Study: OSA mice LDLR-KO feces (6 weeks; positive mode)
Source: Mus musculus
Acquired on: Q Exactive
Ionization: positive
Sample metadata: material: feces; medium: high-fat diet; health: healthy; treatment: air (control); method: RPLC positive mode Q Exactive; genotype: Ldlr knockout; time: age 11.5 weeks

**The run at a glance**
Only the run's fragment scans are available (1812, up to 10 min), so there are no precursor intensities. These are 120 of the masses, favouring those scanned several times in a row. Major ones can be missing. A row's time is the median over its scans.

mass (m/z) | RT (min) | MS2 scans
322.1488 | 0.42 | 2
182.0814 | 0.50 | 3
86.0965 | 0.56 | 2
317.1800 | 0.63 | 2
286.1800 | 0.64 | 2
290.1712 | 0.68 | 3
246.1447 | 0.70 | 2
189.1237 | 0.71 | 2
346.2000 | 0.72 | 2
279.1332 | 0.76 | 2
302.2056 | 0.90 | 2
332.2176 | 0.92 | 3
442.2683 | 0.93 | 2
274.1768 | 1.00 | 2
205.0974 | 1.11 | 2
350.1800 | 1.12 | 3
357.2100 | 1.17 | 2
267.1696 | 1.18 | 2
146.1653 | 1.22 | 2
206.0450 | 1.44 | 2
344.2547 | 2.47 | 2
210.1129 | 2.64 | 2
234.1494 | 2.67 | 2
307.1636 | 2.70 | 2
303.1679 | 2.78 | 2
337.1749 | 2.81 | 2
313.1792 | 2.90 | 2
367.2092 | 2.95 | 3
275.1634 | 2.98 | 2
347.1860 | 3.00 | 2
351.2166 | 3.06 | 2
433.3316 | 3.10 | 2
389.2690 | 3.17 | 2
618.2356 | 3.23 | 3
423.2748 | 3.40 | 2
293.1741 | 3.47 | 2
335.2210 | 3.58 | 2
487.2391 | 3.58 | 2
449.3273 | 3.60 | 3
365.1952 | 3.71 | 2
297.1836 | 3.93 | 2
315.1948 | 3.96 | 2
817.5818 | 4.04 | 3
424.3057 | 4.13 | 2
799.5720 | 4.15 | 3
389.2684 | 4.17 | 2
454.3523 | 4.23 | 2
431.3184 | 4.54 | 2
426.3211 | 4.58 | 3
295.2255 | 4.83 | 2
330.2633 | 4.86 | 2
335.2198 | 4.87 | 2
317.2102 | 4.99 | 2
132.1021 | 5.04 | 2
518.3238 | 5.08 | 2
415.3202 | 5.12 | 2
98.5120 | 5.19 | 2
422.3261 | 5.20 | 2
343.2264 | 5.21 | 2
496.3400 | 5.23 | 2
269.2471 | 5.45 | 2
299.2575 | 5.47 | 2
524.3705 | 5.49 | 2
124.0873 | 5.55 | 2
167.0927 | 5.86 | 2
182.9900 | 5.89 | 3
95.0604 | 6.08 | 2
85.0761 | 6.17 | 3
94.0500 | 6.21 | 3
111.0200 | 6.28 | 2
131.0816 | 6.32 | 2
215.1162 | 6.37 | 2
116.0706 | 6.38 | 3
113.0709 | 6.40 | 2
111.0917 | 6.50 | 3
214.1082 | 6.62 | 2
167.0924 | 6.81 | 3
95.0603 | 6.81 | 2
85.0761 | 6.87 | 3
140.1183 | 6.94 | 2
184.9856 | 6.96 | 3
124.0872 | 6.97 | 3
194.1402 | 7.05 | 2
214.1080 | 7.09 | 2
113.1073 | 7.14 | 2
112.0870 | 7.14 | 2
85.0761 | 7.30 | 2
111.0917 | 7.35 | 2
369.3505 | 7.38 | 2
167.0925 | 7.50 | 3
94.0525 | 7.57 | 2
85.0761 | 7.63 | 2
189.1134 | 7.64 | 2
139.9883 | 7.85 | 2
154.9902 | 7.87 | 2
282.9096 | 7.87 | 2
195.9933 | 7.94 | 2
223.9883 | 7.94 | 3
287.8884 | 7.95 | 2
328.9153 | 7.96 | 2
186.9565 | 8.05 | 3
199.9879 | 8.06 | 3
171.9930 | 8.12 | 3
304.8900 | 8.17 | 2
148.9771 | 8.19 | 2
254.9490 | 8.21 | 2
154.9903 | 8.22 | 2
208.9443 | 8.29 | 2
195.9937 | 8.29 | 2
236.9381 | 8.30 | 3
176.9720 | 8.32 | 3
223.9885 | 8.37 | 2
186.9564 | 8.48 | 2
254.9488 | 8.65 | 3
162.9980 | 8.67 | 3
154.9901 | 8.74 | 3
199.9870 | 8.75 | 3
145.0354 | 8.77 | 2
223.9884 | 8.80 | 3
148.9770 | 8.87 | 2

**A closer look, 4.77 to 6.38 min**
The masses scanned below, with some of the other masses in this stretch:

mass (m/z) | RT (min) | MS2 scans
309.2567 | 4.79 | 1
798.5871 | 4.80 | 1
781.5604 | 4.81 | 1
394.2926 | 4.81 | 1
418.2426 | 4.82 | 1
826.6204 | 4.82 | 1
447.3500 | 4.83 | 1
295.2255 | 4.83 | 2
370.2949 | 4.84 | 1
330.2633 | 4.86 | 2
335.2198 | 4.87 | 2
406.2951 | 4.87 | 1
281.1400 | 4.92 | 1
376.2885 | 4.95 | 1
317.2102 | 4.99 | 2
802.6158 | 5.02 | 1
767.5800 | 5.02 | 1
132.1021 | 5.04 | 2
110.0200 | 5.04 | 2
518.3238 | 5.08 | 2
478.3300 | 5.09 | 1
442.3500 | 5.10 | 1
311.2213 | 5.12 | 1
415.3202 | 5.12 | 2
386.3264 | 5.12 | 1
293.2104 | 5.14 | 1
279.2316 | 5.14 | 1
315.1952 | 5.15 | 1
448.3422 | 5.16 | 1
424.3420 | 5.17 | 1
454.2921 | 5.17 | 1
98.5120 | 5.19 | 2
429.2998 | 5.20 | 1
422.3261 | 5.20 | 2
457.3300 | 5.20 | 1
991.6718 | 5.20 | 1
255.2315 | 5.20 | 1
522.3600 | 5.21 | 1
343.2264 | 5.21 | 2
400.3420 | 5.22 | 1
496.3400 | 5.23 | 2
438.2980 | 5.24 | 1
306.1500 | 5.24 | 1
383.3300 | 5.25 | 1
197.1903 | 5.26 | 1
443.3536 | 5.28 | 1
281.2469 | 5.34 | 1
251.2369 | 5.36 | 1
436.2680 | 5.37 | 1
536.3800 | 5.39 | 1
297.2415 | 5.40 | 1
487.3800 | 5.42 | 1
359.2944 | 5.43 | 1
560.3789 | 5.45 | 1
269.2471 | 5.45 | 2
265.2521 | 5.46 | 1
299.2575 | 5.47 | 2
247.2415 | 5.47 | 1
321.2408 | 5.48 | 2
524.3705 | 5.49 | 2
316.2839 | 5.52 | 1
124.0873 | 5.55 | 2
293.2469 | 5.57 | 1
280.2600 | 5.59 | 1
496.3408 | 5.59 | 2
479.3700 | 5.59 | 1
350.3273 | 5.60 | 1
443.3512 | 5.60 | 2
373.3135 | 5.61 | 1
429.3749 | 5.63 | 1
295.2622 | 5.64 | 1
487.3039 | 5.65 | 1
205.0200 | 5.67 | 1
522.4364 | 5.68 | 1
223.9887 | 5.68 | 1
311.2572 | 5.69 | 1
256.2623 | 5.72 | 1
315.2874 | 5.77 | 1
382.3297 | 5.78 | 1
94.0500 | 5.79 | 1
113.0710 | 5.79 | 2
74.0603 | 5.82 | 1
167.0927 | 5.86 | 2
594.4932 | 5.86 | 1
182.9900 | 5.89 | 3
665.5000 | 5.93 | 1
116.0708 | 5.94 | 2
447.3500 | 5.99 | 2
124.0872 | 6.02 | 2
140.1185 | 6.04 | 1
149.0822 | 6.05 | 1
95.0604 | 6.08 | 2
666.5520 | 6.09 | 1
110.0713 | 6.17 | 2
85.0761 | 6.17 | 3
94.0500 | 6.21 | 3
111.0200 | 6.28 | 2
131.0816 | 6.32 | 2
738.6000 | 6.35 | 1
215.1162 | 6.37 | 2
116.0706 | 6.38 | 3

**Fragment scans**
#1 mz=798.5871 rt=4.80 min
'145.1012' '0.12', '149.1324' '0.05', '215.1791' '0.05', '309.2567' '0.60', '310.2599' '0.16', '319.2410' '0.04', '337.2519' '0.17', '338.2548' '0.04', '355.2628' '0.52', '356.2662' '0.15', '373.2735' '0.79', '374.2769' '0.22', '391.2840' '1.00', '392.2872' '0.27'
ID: Likely 12-Ketolithocholic acid, CC(CCC(=O)O)C1CCC2C3CCC4CC(O)CCC4(C)C3CC(=O)C12C or a close isomer (C24H38O4, [2M+NH4]+). Confidence 0.77. Class: Steroids and steroid derivatives. This ion alone may not settle the call.
Peaks:
  m/z 145.1012 C11H13+
  m/z 149.1324 C11H17+
  m/z 215.1791 C16H23+
  m/z 309.2567 C23H33+
  m/z 319.2410 C24H31+
  m/z 337.2519 C24H33O+
  m/z 355.2628 C24H35O2+
  m/z 373.2735 C24H37O3+
  m/z 391.2840 C24H39O4+

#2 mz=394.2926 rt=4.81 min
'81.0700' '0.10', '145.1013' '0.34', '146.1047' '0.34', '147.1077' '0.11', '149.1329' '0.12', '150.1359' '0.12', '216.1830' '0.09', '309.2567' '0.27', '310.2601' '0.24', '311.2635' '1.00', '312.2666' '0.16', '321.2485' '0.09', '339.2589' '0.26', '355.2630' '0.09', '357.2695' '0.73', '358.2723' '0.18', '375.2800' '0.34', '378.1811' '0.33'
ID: Small ions: 149.1329 C11H17+, 145.1013 C11H13+, 81.0700 C6H9+. Formula: undetermined. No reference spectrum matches.

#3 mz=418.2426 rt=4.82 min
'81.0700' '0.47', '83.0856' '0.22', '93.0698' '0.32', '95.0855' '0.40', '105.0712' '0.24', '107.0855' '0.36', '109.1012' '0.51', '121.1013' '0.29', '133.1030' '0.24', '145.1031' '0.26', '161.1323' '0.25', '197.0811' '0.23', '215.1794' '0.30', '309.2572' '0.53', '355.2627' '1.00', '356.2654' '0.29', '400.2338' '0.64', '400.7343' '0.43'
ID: Precursor loses H2O to 400.2338. Small ions: 161.1323 C12H17+, 121.1013 C9H13+, 109.1012 C8H13+, 107.0855 C8H11+, 95.0855 C7H11+, 93.0698 C7H9+, 83.0856 C6H11+, 81.0700 C6H9+. Formula: undetermined. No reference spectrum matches.

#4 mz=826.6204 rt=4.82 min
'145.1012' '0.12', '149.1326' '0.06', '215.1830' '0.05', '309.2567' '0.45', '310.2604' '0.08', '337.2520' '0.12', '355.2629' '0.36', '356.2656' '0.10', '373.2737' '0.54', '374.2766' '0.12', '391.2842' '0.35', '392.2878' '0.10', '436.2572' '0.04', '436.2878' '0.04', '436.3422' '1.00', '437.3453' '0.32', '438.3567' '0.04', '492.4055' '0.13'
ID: Best ion formula, uncertain: C50H84NO8+. This ion alone may not settle the call. Confidence 0.69.
Peaks:
  m/z 145.1012 C11H13+
  m/z 149.1326 C11H17+
  m/z 309.2567 C23H33+
  m/z 337.2520 C24H33O+
  m/z 355.2629 C24H35O2+
  m/z 373.2737 C24H37O3+
  m/z 391.2842 C24H39O4+
  m/z 436.3422 C26H46NO4+
  m/z 438.3567 C26H48NO4+
  m/z 492.4055 C30H54NO4+

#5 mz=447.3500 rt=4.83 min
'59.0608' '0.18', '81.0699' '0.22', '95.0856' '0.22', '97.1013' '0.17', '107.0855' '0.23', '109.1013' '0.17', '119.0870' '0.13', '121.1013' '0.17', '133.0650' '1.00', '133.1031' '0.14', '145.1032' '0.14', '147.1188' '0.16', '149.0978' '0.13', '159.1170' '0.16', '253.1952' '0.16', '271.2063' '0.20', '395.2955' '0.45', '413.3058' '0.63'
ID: Best ion formula, uncertain: C28H47O4+. Confidence 0.70.
Peaks:
  m/z 81.0699 C6H9+
  m/z 95.0856 C7H11+
  m/z 97.1013 C7H13+
  m/z 107.0855 C8H11+
  m/z 109.1013 C8H13+
  m/z 121.1013 C9H13+
  m/z 133.0650 C9H9O+
  m/z 159.1170 C12H15+
  m/z 271.2063 C19H27O+
  m/z 395.2955 C27H39O2+
  m/z 413.3058 C27H41O3+

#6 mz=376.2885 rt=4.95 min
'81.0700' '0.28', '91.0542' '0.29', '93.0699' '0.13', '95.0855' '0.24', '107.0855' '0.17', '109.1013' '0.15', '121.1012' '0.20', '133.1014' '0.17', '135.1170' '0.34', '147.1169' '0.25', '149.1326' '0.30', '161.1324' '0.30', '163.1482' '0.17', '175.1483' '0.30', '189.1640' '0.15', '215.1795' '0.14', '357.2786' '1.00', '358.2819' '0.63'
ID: Small ions: 163.1482 C12H19+, 161.1324 C12H17+, 149.1326 C11H17+, 147.1169 C11H15+, 135.1170 C10H15+, 133.1014 C10H13+, 121.1012 C9H13+, 109.1013 C8H13+, 107.0855 C8H11+, 95.0855 C7H11+, 93.0699 C7H9+, 91.0542 C7H7+, 81.0700 C6H9+. Formula: undetermined. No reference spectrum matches.

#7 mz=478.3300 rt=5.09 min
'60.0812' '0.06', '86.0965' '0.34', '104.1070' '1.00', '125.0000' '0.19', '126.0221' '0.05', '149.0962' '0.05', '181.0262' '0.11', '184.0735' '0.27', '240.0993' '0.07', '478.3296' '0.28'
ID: C24H49NO6P+; most likely C24H48NO6P as [M+H]+. No structure assigned. Confidence 0.92. Class: Glycerophospholipids.
Peaks:
  m/z 60.0812 C3H10N+
  m/z 86.0965 C5H12N+
  m/z 104.1070 C5H14NO+
  m/z 125.0000 C2H6O4P+
  m/z 149.0962 C10H13O+
  m/z 181.0262 C5H10O5P+
  m/z 184.0735 C5H15NO4P+
  m/z 240.0993 C8H19NO5P+
  m/z 478.3296 C24H49NO6P+ (precursor)

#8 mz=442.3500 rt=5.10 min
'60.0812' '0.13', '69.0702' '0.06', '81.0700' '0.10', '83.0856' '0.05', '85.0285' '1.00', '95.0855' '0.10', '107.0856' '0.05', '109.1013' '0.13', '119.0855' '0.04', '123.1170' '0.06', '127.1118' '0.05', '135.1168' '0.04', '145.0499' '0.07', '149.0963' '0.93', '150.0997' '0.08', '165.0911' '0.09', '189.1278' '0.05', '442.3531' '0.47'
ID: Fragments are those of a acylcarnitine. Mass fits CAR 18:1;O, C25H47NO5, as [M+H]+.
Peaks:
  m/z 60.0812 C3H10N+
  m/z 69.0702 C5H9+
  m/z 81.0700 C6H9+
  m/z 83.0856 C6H11+
  m/z 85.0285 C4H5O2+
  m/z 95.0855 C7H11+
  m/z 107.0856 C8H11+
  m/z 109.1013 C8H13+
  m/z 119.0855 C9H11+
  m/z 123.1170 C9H15+
  m/z 127.1118 C8H15O+
  m/z 135.1168 C10H15+
  m/z 145.0499 C6H9O4+
  m/z 149.0963 C10H13O+
  m/z 165.0911 C10H13O2+
  m/z 189.1278 C13H17O+
  m/z 442.3531 C25H48NO5+ (precursor)

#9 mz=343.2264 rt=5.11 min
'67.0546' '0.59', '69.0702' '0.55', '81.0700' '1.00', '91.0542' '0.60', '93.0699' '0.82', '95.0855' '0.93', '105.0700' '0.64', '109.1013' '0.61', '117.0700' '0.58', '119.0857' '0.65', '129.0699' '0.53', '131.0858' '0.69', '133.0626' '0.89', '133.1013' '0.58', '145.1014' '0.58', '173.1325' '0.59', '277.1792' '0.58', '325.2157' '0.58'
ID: The ion is C22H31O3+. Confidence 1.00.
Ranked candidates for C22H32O4 [M+H-H2O]+:
  Iloprost, CC#CCC(C)C(O)C=CC1C(O)CC2CC(=CCCCC(=O)O)CC21 0.18
  not listed 0.82
Peaks:
  m/z 67.0546 C5H7+
  m/z 69.0702 C5H9+
  m/z 81.0700 C6H9+
  m/z 91.0542 C7H7+
  m/z 93.0699 C7H9+
  m/z 95.0855 C7H11+
  m/z 105.0700 C8H9+
  m/z 109.1013 C8H13+
  m/z 117.0700 C9H9+
  m/z 119.0857 C9H11+
  m/z 129.0699 C10H9+
  m/z 131.0858 C10H11+
  m/z 133.1013 C10H13+
  m/z 145.1014 C11H13+
  m/z 173.1325 C13H17+
  m/z 277.1792 C17H25O3+ loss of C5H6
  m/z 325.2157 C22H29O2+ loss of H2O

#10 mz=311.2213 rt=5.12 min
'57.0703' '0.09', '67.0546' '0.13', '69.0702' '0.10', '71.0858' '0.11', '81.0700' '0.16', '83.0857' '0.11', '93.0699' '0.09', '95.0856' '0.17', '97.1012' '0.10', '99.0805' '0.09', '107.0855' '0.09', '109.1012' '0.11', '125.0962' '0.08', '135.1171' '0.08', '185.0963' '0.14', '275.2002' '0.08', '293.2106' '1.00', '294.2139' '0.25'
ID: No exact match. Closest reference: FA 18:1;O2 ([M+H-H2O]+ 297.2424), shifted by +13.9793 (+O -H2). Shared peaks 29, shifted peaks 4. That gives C18H31O4+. The link is tentative.
Peaks:
  m/z 57.0703 C4H9+
  m/z 67.0546 C5H7+
  m/z 69.0702 C5H9+
  m/z 71.0858 C5H11+
  m/z 81.0700 C6H9+
  m/z 83.0857 C6H11+
  m/z 93.0699 C7H9+
  m/z 95.0856 C7H11+
  m/z 97.1012 C7H13+
  m/z 99.0805 C6H11O+
  m/z 107.0855 C8H11+
  m/z 109.1012 C8H13+
  m/z 135.1171 C10H15+
  m/z 275.2002 C18H27O2+ loss of 2 H2O
  m/z 293.2106 C18H29O3+ loss of H2O

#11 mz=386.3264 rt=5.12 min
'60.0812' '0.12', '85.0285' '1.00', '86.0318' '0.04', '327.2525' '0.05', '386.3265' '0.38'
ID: Fragments are those of a acylcarnitine. Mass fits CAR 15:0, C22H43NO4, as [M+H]+.
Peaks:
  m/z 60.0812 C3H10N+
  m/z 85.0285 C4H5O2+
  m/z 327.2525 C19H35O4+ loss of C3H9N
  m/z 386.3265 C22H44NO4+ (precursor)

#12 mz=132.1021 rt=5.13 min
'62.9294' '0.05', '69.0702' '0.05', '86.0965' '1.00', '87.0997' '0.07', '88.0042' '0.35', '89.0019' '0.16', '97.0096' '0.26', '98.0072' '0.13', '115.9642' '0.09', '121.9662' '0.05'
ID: C6H14NO2+; most likely C6H13NO2 as [M+H]+. No structure assigned. Confidence 0.98. Class: Carboxylic acids and derivatives.
Ranked candidates for C6H13NO2 [M+H]+:
  Leucine, CC(C)CC(N)C(=O)O 0.13
  Isoleucine, CCC(C)C(N)C(=O)O 0.06
  Norleucine, CCCCC(N)C(=O)O 0.04
  not listed 0.77
Peaks:
  m/z 69.0702 C5H9+ loss of CH5NO2
  m/z 86.0965 C5H12N+ loss of CH2O2

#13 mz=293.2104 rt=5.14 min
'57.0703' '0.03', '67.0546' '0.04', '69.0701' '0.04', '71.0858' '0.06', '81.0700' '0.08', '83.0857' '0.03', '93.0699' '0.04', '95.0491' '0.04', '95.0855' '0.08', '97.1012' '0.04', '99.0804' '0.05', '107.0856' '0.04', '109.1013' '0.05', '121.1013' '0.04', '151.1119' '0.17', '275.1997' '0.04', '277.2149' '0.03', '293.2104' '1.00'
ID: The ion is C18H29O3+. Confidence 1.00.
Peaks:
  m/z 57.0703 C4H9+
  m/z 67.0546 C5H7+
  m/z 69.0701 C5H9+
  m/z 71.0858 C5H11+
  m/z 81.0700 C6H9+
  m/z 83.0857 C6H11+
  m/z 93.0699 C7H9+
  m/z 95.0491 C6H7O+
  m/z 95.0855 C7H11+
  m/z 97.1012 C7H13+
  m/z 99.0804 C6H11O+
  m/z 107.0856 C8H11+
  m/z 109.1013 C8H13+
  m/z 121.1013 C9H13+
  m/z 151.1119 C10H15O+
  m/z 275.1997 C18H27O2+ loss of H2O
  m/z 293.2104 C18H29O3+ (precursor)

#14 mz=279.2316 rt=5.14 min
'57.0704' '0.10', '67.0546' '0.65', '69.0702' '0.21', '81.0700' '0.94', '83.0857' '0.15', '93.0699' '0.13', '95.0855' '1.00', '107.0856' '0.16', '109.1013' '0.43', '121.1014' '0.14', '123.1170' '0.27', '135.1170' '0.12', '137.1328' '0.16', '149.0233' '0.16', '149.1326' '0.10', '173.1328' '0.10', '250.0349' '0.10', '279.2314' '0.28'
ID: The ion is C18H31O2+. Confidence 1.00. Class: Fatty Acyls.
Peaks:
  m/z 57.0704 C4H9+
  m/z 67.0546 C5H7+
  m/z 69.0702 C5H9+
  m/z 81.0700 C6H9+
  m/z 83.0857 C6H11+
  m/z 93.0699 C7H9+
  m/z 95.0855 C7H11+
  m/z 107.0856 C8H11+
  m/z 109.1013 C8H13+
  m/z 121.1014 C9H13+
  m/z 123.1170 C9H15+
  m/z 135.1170 C10H15+
  m/z 137.1328 C10H17+
  m/z 149.1326 C11H17+
  m/z 279.2314 C18H31O2+ (precursor)

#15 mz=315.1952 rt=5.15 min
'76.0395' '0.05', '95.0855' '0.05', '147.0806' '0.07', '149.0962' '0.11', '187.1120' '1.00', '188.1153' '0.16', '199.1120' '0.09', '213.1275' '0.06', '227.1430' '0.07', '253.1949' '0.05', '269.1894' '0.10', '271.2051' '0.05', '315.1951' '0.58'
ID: [M+H]+ of C20H26O3. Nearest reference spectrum 1,4a-dimethyl-9-oxo-7-propan-2-yl-3,4,10,10a-tetrahydro-2H-phenanthrene-1-carboxylic acid, C1CCC(C)(C(=O)O)C2CC(=O)c3cc(C(C)C)ccc3C12C; the fit is partial, so an isomer is as likely. Compound class: Lipids and lipid-like molecules > Prenol lipids.
Peaks:
  m/z 147.0806 C10H11O+
  m/z 187.1120 C13H15O+
  m/z 199.1120 C14H15O+
  m/z 213.1275 C15H17O+
  m/z 227.1430 C16H19O+ loss of C4H8O2
  m/z 253.1949 C19H25+ loss of CH2O3
  m/z 269.1894 C19H25O+ loss of CH2O2
  m/z 271.2051 C19H27O+ loss of CO2
  m/z 315.1951 C20H27O3+ (precursor)

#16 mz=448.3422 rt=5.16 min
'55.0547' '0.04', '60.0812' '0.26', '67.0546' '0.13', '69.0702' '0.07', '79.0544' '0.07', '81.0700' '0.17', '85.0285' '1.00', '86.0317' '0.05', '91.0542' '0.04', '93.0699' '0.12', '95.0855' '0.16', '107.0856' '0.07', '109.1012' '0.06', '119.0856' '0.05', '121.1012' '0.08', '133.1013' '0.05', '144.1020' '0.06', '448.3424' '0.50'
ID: CAR 20:4, C27H45NO4, [M+H]+ (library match).
Peaks:
  m/z 55.0547 C4H7+
  m/z 60.0812 C3H10N+
  m/z 67.0546 C5H7+
  m/z 69.0702 C5H9+
  m/z 79.0544 C6H7+
  m/z 81.0700 C6H9+
  m/z 85.0285 C4H5O2+
  m/z 91.0542 C7H7+
  m/z 93.0699 C7H9+
  m/z 95.0855 C7H11+
  m/z 107.0856 C8H11+
  m/z 109.1012 C8H13+
  m/z 119.0856 C9H11+
  m/z 121.1012 C9H13+
  m/z 133.1013 C10H13+
  m/z 144.1020 C7H14NO2+
  m/z 448.3424 C27H46NO4+ (precursor)

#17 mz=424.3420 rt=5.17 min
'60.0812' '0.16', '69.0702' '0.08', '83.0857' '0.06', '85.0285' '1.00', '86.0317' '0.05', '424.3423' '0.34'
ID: The ion is C25H46NO4+. Confidence 1.00.
Peaks:
  m/z 60.0812 C3H10N+
  m/z 69.0702 C5H9+
  m/z 83.0857 C6H11+
  m/z 85.0285 C4H5O2+
  m/z 424.3423 C25H46NO4+ (precursor)

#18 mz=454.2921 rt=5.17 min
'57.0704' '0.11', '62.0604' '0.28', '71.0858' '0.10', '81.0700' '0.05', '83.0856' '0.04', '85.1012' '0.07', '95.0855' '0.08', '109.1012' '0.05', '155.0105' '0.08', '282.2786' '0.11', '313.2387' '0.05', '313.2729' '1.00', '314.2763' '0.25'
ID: lysophosphatidylethanolamine; LPE 16:0; C21H44NO7P; [M+H]+. The spectrum gives chain length, not branching or attachment site.
Peaks:
  m/z 57.0704 C4H9+
  m/z 62.0604 C2H8NO+
  m/z 71.0858 C5H11+
  m/z 81.0700 C6H9+
  m/z 83.0856 C6H11+
  m/z 85.1012 C6H13+
  m/z 95.0855 C7H11+
  m/z 109.1012 C8H13+
  m/z 155.0105 C3H8O5P+
  m/z 282.2786 C18H36NO+
  m/z 313.2387 C18H33O4+
  m/z 313.2729 C19H37O3+

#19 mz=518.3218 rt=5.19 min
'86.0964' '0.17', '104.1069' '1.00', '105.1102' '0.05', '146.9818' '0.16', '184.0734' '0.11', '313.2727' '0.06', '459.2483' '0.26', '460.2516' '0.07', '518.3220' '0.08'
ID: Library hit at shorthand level: LPC 16:0 | C24H50NO7P | [M+Na]+. (lysophosphatidylcholine).
Peaks:
  m/z 86.0964 C5H12N+
  m/z 104.1069 C5H14NO+
  m/z 146.9818 C2H5NaO4P+
  m/z 313.2727 C19H37O3+
  m/z 459.2483 C21H41NaO7P+ loss of C3H9N
  m/z 518.3220 C24H50NNaO7P+ (precursor)

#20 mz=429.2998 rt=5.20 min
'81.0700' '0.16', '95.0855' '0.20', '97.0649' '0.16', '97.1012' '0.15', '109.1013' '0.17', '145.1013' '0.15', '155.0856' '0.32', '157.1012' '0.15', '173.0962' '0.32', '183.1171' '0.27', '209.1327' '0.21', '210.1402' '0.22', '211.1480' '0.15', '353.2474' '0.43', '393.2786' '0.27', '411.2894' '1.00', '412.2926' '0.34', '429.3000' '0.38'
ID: The ion is C27H41O4+. Confidence 1.00.
Peaks:
  m/z 81.0700 C6H9+
  m/z 95.0855 C7H11+
  m/z 97.0649 C6H9O+
  m/z 97.1012 C7H13+
  m/z 109.1013 C8H13+
  m/z 145.1013 C11H13+
  m/z 155.0856 C12H11+
  m/z 157.1012 C12H13+
  m/z 173.0962 C12H13O+
  m/z 183.1171 C14H15+
  m/z 209.1327 C16H17+
  m/z 210.1402 C16H18+•
  m/z 211.1480 C16H19+
  m/z 353.2474 C24H33O2+ loss of C3H8O2
  m/z 393.2786 C27H37O2+ loss of 2 H2O
  m/z 411.2894 C27H39O3+ loss of H2O
  m/z 429.3000 C27H41O4+ (precursor)

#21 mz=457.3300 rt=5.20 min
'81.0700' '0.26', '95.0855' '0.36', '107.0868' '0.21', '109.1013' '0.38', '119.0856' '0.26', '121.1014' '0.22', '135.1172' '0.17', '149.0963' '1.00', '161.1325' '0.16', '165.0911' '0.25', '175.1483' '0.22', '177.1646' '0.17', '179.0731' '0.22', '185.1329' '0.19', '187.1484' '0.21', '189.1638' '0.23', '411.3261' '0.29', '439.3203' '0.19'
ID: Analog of Betulonic acid (C=C(C)C1CCC2(C(=O)O)CCC3(C)C(CCC4C5(C)CCC(=O)C(C)(C)C5CCC43C)C12); mass difference +1.9793, +O -CH2. 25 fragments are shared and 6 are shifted. Ion C29H45O4+, neutral C29H44O4. The formula is firmer than the structure.
Peaks:
  m/z 81.0700 C6H9+
  m/z 95.0855 C7H11+
  m/z 109.1013 C8H13+
  m/z 119.0856 C9H11+
  m/z 121.1014 C9H13+
  m/z 135.1172 C10H15+
  m/z 149.0963 C10H13O+
  m/z 161.1325 C12H17+
  m/z 175.1483 C13H19+
  m/z 177.1646 C13H21+
  m/z 185.1329 C14H17+
  m/z 187.1484 C14H19+
  m/z 189.1638 C14H21+
  m/z 411.3261 C28H43O2+ loss of CH2O2
  m/z 439.3203 C29H43O3+ loss of H2O

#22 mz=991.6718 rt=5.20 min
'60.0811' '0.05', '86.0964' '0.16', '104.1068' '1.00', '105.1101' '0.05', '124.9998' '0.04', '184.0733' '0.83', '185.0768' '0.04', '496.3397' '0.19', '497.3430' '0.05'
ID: The ion is C48H101N2O14P2+. Confidence 0.98. Class: Glycerophospholipids.
Peaks:
  m/z 60.0811 C3H10N+
  m/z 86.0964 C5H12N+
  m/z 104.1068 C5H14NO+
  m/z 124.9998 C2H6O4P+
  m/z 184.0733 C5H15NO4P+

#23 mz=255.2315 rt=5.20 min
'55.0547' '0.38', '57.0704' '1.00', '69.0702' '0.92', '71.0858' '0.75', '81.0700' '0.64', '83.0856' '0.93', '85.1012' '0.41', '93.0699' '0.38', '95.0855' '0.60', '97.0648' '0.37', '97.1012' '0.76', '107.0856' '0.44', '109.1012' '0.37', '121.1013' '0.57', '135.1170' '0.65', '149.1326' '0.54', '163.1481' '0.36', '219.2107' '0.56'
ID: The ion is C16H31O2+. Confidence 1.00. Class: Fatty Acyls.
Peaks:
  m/z 55.0547 C4H7+
  m/z 57.0704 C4H9+
  m/z 69.0702 C5H9+
  m/z 71.0858 C5H11+
  m/z 81.0700 C6H9+
  m/z 83.0856 C6H11+
  m/z 85.1012 C6H13+
  m/z 93.0699 C7H9+
  m/z 95.0855 C7H11+
  m/z 97.0648 C6H9O+
  m/z 97.1012 C7H13+
  m/z 107.0856 C8H11+
  m/z 109.1012 C8H13+
  m/z 121.1013 C9H13+
  m/z 135.1170 C10H15+
  m/z 219.2107 C16H27+ loss of 2 H2O

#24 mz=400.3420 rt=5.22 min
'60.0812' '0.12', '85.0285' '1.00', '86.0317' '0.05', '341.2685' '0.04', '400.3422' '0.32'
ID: The ion is C23H46NO4+. Confidence 1.00. Class: Fatty Acyls.
Peaks:
  m/z 60.0812 C3H10N+
  m/z 85.0285 C4H5O2+
  m/z 341.2685 C20H37O4+ loss of C3H9N
  m/z 400.3422 C23H46NO4+ (precursor)

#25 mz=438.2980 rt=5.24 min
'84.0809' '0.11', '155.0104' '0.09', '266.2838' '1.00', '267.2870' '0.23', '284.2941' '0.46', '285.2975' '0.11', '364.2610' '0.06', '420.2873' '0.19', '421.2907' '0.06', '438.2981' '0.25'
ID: [M+H]+ of C21H44NO6P. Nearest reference: LPE O-16:1; the fit is partial. Double-bond position and branching are not determined.
Peaks:
  m/z 84.0809 C5H10N+
  m/z 155.0104 C3H8O5P+
  m/z 266.2838 C18H36N+
  m/z 284.2941 C18H38NO+
  m/z 364.2610 C18H39NO4P+ loss of C3H6O2
  m/z 420.2873 C21H43NO5P+ loss of H2O
  m/z 438.2981 C21H45NO6P+ (precursor)

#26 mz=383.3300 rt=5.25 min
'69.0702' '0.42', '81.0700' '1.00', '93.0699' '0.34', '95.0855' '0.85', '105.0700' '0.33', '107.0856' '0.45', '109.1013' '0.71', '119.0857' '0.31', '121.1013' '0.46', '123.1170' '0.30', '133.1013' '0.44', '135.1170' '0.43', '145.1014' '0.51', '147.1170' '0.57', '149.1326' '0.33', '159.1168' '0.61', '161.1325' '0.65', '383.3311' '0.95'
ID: The ion is C27H43O+. Confidence 0.91. Class: Steroids and steroid derivatives.
Peaks:
  m/z 69.0702 C5H9+
  m/z 81.0700 C6H9+
  m/z 93.0699 C7H9+
  m/z 95.0855 C7H11+
  m/z 105.0700 C8H9+
  m/z 107.0856 C8H11+
  m/z 109.1013 C8H13+
  m/z 119.0857 C9H11+
  m/z 121.1013 C9H13+
  m/z 123.1170 C9H15+
  m/z 133.1013 C10H13+
  m/z 135.1170 C10H15+
  m/z 145.1014 C11H13+
  m/z 147.1170 C11H15+
  m/z 149.1326 C11H17+
  m/z 159.1168 C12H15+
  m/z 161.1325 C12H17+
  m/z 383.3311 C27H43O+ (precursor)

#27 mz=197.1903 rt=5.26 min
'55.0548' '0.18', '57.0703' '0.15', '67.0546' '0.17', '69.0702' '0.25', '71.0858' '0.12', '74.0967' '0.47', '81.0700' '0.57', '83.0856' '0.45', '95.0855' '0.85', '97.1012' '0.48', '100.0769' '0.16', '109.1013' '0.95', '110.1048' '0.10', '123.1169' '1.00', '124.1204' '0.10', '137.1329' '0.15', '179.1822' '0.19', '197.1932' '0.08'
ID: The ion is C13H25O+. Confidence 0.92.
Peaks:
  m/z 55.0548 C4H7+
  m/z 57.0703 C4H9+
  m/z 67.0546 C5H7+
  m/z 69.0702 C5H9+
  m/z 71.0858 C5H11+
  m/z 81.0700 C6H9+
  m/z 83.0856 C6H11+
  m/z 95.0855 C7H11+
  m/z 97.1012 C7H13+
  m/z 109.1013 C8H13+ loss of C5H12O
  m/z 123.1169 C9H15+ loss of C4H10O
  m/z 137.1329 C10H17+ loss of C3H8O

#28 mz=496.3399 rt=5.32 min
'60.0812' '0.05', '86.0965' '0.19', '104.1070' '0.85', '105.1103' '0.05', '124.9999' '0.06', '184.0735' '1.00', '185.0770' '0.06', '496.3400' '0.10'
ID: Level 3: LPC 16:0 | C24H50NO7P | [M+H]+. Branching and the place of the chain on the backbone are not determined.
Peaks:
  m/z 60.0812 C3H10N+
  m/z 86.0965 C5H12N+
  m/z 104.1070 C5H14NO+
  m/z 124.9999 C2H6O4P+
  m/z 184.0735 C5H15NO4P+
  m/z 496.3400 C24H51NO7P+ (precursor)

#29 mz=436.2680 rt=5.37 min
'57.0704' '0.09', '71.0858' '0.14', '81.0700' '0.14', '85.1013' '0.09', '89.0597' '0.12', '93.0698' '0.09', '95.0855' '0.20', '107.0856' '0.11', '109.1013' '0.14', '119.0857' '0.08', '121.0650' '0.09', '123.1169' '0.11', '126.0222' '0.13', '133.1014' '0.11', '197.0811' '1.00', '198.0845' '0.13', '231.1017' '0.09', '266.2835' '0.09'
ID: C24H38NO6+; most likely C24H34O6 as [M+NH4]+. No structure assigned. Confidence 0.76.
Peaks:
  m/z 57.0704 C4H9+
  m/z 71.0858 C5H11+
  m/z 81.0700 C6H9+
  m/z 85.1013 C6H13+
  m/z 93.0698 C7H9+
  m/z 95.0855 C7H11+
  m/z 107.0856 C8H11+
  m/z 109.1013 C8H13+
  m/z 119.0857 C9H11+
  m/z 121.0650 C8H9O+
  m/z 123.1169 C9H15+
  m/z 133.1014 C10H13+
  m/z 197.0811 C10H13O4+
  m/z 231.1017 C14H15O3+

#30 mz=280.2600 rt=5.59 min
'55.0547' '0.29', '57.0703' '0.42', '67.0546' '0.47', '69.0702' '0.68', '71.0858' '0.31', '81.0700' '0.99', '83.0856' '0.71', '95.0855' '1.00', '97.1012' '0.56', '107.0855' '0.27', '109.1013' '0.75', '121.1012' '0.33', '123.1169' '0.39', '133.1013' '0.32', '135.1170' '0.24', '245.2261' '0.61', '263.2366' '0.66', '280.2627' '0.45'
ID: Small ions: 71.0858 C5H11+, 69.0702 C5H9+, 67.0546 C5H7+, 57.0703 C4H9+, 55.0547 C4H7+. Formula: undetermined. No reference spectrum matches.

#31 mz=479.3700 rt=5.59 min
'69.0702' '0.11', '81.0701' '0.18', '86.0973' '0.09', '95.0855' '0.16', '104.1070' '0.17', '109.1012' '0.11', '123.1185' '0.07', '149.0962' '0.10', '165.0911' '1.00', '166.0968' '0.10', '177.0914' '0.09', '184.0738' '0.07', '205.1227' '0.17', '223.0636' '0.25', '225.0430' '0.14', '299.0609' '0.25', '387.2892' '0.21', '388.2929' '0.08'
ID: C29H51O5+; most likely C29H50O5 as [M+H]+. No structure assigned. Confidence 0.88. Class: Prenol lipids.
Peaks:
  m/z 69.0702 C5H9+
  m/z 81.0701 C6H9+
  m/z 95.0855 C7H11+
  m/z 109.1012 C8H13+
  m/z 149.0962 C10H13O+
  m/z 165.0911 C10H13O2+
  m/z 177.0914 C11H13O2+
  m/z 205.1227 C13H17O2+

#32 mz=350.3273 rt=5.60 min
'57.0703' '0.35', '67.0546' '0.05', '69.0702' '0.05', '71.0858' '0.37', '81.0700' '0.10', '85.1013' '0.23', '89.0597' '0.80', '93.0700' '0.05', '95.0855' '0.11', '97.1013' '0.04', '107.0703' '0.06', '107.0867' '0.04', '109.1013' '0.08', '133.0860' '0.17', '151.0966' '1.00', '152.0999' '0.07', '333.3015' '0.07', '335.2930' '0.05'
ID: Tentatively 2-[2-(2-tridecoxyethoxy)ethoxy]ethanol, CCCCCCCCCCCCCOCCOCCOCCO or a related isomer (C19H40O4, [M+NH4]+). Confidence 0.57.
Peaks:
  m/z 57.0703 C4H9+
  m/z 67.0546 C5H7+
  m/z 69.0702 C5H9+
  m/z 71.0858 C5H11+
  m/z 81.0700 C6H9+
  m/z 85.1013 C6H13+
  m/z 93.0700 C7H9+
  m/z 95.0855 C7H11+
  m/z 97.1013 C7H13+
  m/z 107.0703 C4H11O3+
  m/z 109.1013 C8H13+
  m/z 151.0966 C6H15O4+
  m/z 333.3015 C19H41O4+ loss of NH3

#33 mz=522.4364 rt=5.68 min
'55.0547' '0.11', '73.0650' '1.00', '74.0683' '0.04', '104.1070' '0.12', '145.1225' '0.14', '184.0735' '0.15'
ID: Candidate ion formulas, none certain: C28H60NO7+, score 0.74. Under C28H60NO7+: fragment formulas: 145.1225 C8H17O2+, 73.0650 C4H9O+, 55.0547 C4H7+. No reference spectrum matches.

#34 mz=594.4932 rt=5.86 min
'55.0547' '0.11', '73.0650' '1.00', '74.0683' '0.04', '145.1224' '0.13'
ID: Best ion formula, uncertain: C32H68NO8+. Confidence 0.52.
Ranked candidates for C32H64O8 [M+NH4]+:
  1,6,11,16,21,26,31,36-octaoxacyclotetracontane, C1CCOCCCCOCCCCOCCCCOCCCCOCCCCOCCCCOCCCCOC1 0.32
  not listed 0.68
Peaks:
  m/z 55.0547 C4H7+
  m/z 73.0650 C4H9O+
  m/z 145.1224 C8H17O2+

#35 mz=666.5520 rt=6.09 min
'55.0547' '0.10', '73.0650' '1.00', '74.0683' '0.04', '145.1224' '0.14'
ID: Candidate ion formulas, none certain: C36H76NO9+, score 0.50. If right, neutral C36H72O9, [M+NH4]+. Under C36H76NO9+: fragments: 145.1224 C8H17O2+, 73.0650 C4H9O+, 55.0547 C4H7+. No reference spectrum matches.

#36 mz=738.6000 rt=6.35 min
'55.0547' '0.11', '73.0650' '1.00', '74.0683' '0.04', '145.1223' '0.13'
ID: Small ions: 55.0547 C4H7+. Candidate ion formulas, none certain: C47H80NO5+, score 0.21. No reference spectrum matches.

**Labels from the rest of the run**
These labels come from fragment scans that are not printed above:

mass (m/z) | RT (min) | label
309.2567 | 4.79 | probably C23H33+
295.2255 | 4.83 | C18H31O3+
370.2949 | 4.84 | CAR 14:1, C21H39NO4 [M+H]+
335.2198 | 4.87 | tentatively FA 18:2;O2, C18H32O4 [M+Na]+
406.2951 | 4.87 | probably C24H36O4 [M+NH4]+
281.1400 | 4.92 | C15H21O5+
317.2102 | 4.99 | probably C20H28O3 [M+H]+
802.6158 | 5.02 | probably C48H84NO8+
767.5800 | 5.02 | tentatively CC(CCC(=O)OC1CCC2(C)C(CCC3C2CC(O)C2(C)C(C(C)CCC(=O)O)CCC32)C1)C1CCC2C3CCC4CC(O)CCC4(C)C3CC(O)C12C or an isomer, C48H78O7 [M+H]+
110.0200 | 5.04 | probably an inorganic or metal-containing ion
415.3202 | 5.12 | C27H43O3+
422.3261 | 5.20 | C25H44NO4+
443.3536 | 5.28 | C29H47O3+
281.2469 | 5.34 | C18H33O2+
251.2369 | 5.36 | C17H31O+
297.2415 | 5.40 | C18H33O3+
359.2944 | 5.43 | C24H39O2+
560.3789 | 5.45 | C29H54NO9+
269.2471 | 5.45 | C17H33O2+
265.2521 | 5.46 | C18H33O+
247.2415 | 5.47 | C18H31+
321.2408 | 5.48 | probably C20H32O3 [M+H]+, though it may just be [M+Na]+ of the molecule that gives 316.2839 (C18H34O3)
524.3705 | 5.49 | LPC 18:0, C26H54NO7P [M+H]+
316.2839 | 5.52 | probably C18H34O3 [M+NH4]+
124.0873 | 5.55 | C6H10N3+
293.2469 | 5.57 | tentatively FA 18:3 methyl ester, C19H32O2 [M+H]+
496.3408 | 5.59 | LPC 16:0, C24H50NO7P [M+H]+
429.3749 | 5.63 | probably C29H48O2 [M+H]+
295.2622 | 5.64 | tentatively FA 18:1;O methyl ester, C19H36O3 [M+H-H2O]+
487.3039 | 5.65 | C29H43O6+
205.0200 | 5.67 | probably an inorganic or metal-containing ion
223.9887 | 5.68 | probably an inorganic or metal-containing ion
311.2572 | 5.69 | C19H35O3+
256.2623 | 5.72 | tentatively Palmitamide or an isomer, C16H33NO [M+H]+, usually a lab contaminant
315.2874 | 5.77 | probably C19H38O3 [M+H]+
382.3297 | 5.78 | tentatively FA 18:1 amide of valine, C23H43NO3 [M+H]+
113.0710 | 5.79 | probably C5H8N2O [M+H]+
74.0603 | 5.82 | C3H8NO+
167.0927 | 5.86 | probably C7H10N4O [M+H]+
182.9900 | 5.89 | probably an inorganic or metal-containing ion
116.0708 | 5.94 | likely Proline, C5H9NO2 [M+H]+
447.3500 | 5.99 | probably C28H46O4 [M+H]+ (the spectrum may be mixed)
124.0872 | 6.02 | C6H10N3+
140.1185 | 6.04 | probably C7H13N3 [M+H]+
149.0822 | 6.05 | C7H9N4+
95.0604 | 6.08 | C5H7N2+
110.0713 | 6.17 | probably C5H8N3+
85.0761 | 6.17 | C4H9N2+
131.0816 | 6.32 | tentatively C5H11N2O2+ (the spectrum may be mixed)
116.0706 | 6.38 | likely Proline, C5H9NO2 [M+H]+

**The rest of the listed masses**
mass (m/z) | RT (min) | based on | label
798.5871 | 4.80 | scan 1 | likely 12-Ketolithocholic acid or an isomer, C24H38O4 [2M+NH4]+
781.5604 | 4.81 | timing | probably [2M+H]+ of the molecule that gives 798.5871 (likely 12-Ketolithocholic acid or an isomer)
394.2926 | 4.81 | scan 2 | not assigned
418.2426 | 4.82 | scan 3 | not assigned
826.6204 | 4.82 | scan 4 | tentatively C50H84NO8+
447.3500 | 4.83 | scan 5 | tentatively C28H47O4+
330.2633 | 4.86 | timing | probably [M+NH4]+ of the molecule that gives 335.2198 (tentatively FA 18:2;O2)
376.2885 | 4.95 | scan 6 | not assigned
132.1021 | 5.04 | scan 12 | probably C6H13NO2 [M+H]+
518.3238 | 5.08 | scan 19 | putatively LPC 16:0, C24H50NO7P [M+Na]+
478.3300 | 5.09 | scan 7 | probably C24H48NO6P [M+H]+
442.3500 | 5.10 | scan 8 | CAR 18:1;O, C25H47NO5 [M+H]+
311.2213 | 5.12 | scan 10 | C18H31O4+
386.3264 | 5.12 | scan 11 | CAR 15:0, C22H43NO4 [M+H]+
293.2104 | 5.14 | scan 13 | C18H29O3+
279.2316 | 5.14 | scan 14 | C18H31O2+
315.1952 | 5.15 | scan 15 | tentatively 1,4a-dimethyl-9-oxo-7-propan-2-yl-3,4,10,10a-tetrahydro-2H-phenanthrene-1-carboxylic acid or an isomer, C20H26O3 [M+H]+
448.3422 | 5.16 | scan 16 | putatively CAR 20:4, C27H45NO4 [M+H]+
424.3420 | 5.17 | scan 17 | C25H46NO4+
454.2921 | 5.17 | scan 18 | LPE 16:0, C21H44NO7P [M+H]+
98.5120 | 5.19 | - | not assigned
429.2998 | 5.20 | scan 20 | C27H41O4+
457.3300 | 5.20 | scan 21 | C29H45O4+
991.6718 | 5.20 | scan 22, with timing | probably [2M+H]+ of the molecule that gives 496.3400 (LPC 16:0)
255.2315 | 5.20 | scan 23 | C16H31O2+
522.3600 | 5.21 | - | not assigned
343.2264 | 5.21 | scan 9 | C22H31O3+
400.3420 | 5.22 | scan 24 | C23H46NO4+
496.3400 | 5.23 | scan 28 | LPC 16:0, C24H50NO7P [M+H]+
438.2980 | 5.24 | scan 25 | tentatively LPE O-16:1 or an isomer, C21H44NO6P [M+H]+
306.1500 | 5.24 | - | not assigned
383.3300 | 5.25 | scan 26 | C27H43O+
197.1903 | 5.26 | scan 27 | C13H25O+
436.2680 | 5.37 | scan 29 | probably C24H34O6 [M+NH4]+
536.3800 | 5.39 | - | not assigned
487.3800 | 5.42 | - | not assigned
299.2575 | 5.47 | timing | probably [M+H]+ of the molecule that gives 316.2839 (C18H34O3)
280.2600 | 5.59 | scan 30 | not assigned
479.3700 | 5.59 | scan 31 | probably C29H50O5 [M+H]+
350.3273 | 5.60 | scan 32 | tentatively 2-[2-(2-tridecoxyethoxy)ethoxy]ethanol or an isomer, C19H40O4 [M+NH4]+, usually a lab contaminant
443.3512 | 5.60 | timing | probably [M+H-2H2O]+ of the molecule that gives 479.3700 (C29H50O5)
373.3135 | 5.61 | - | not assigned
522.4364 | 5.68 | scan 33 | not assigned
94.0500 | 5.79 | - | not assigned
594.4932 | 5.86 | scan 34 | tentatively C32H68NO8+
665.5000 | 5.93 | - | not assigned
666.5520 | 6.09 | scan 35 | not assigned
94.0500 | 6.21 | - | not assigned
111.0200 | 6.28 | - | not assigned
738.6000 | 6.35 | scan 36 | not assigned
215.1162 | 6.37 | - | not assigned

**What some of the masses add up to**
- At 4.80 min, 2 masses probably come from one molecule, likely 12-Ketolithocholic acid or an isomer (C24H38O4): 798.5871 [2M+NH4]+ and 781.5604 [2M+H]+.
- At 4.87 min, 2 masses probably come from one molecule, tentatively FA 18:2;O2 (C18H32O4): 335.2198 [M+Na]+ and 330.2633 [M+NH4]+.
- At 5.23 min, 2 masses probably come from one molecule, LPC 16:0 (C24H50NO7P): 496.3400 [M+H]+ and 991.6718 [2M+H]+.
- At 5.52 min, 2 masses probably come from one molecule, C18H34O3: 316.2839 [M+NH4]+ and 299.2575 [M+H]+.
- At 5.59 min, 2 masses probably come from one molecule, C29H50O5: 479.3700 [M+H]+ and 443.3512 [M+H-2H2O]+.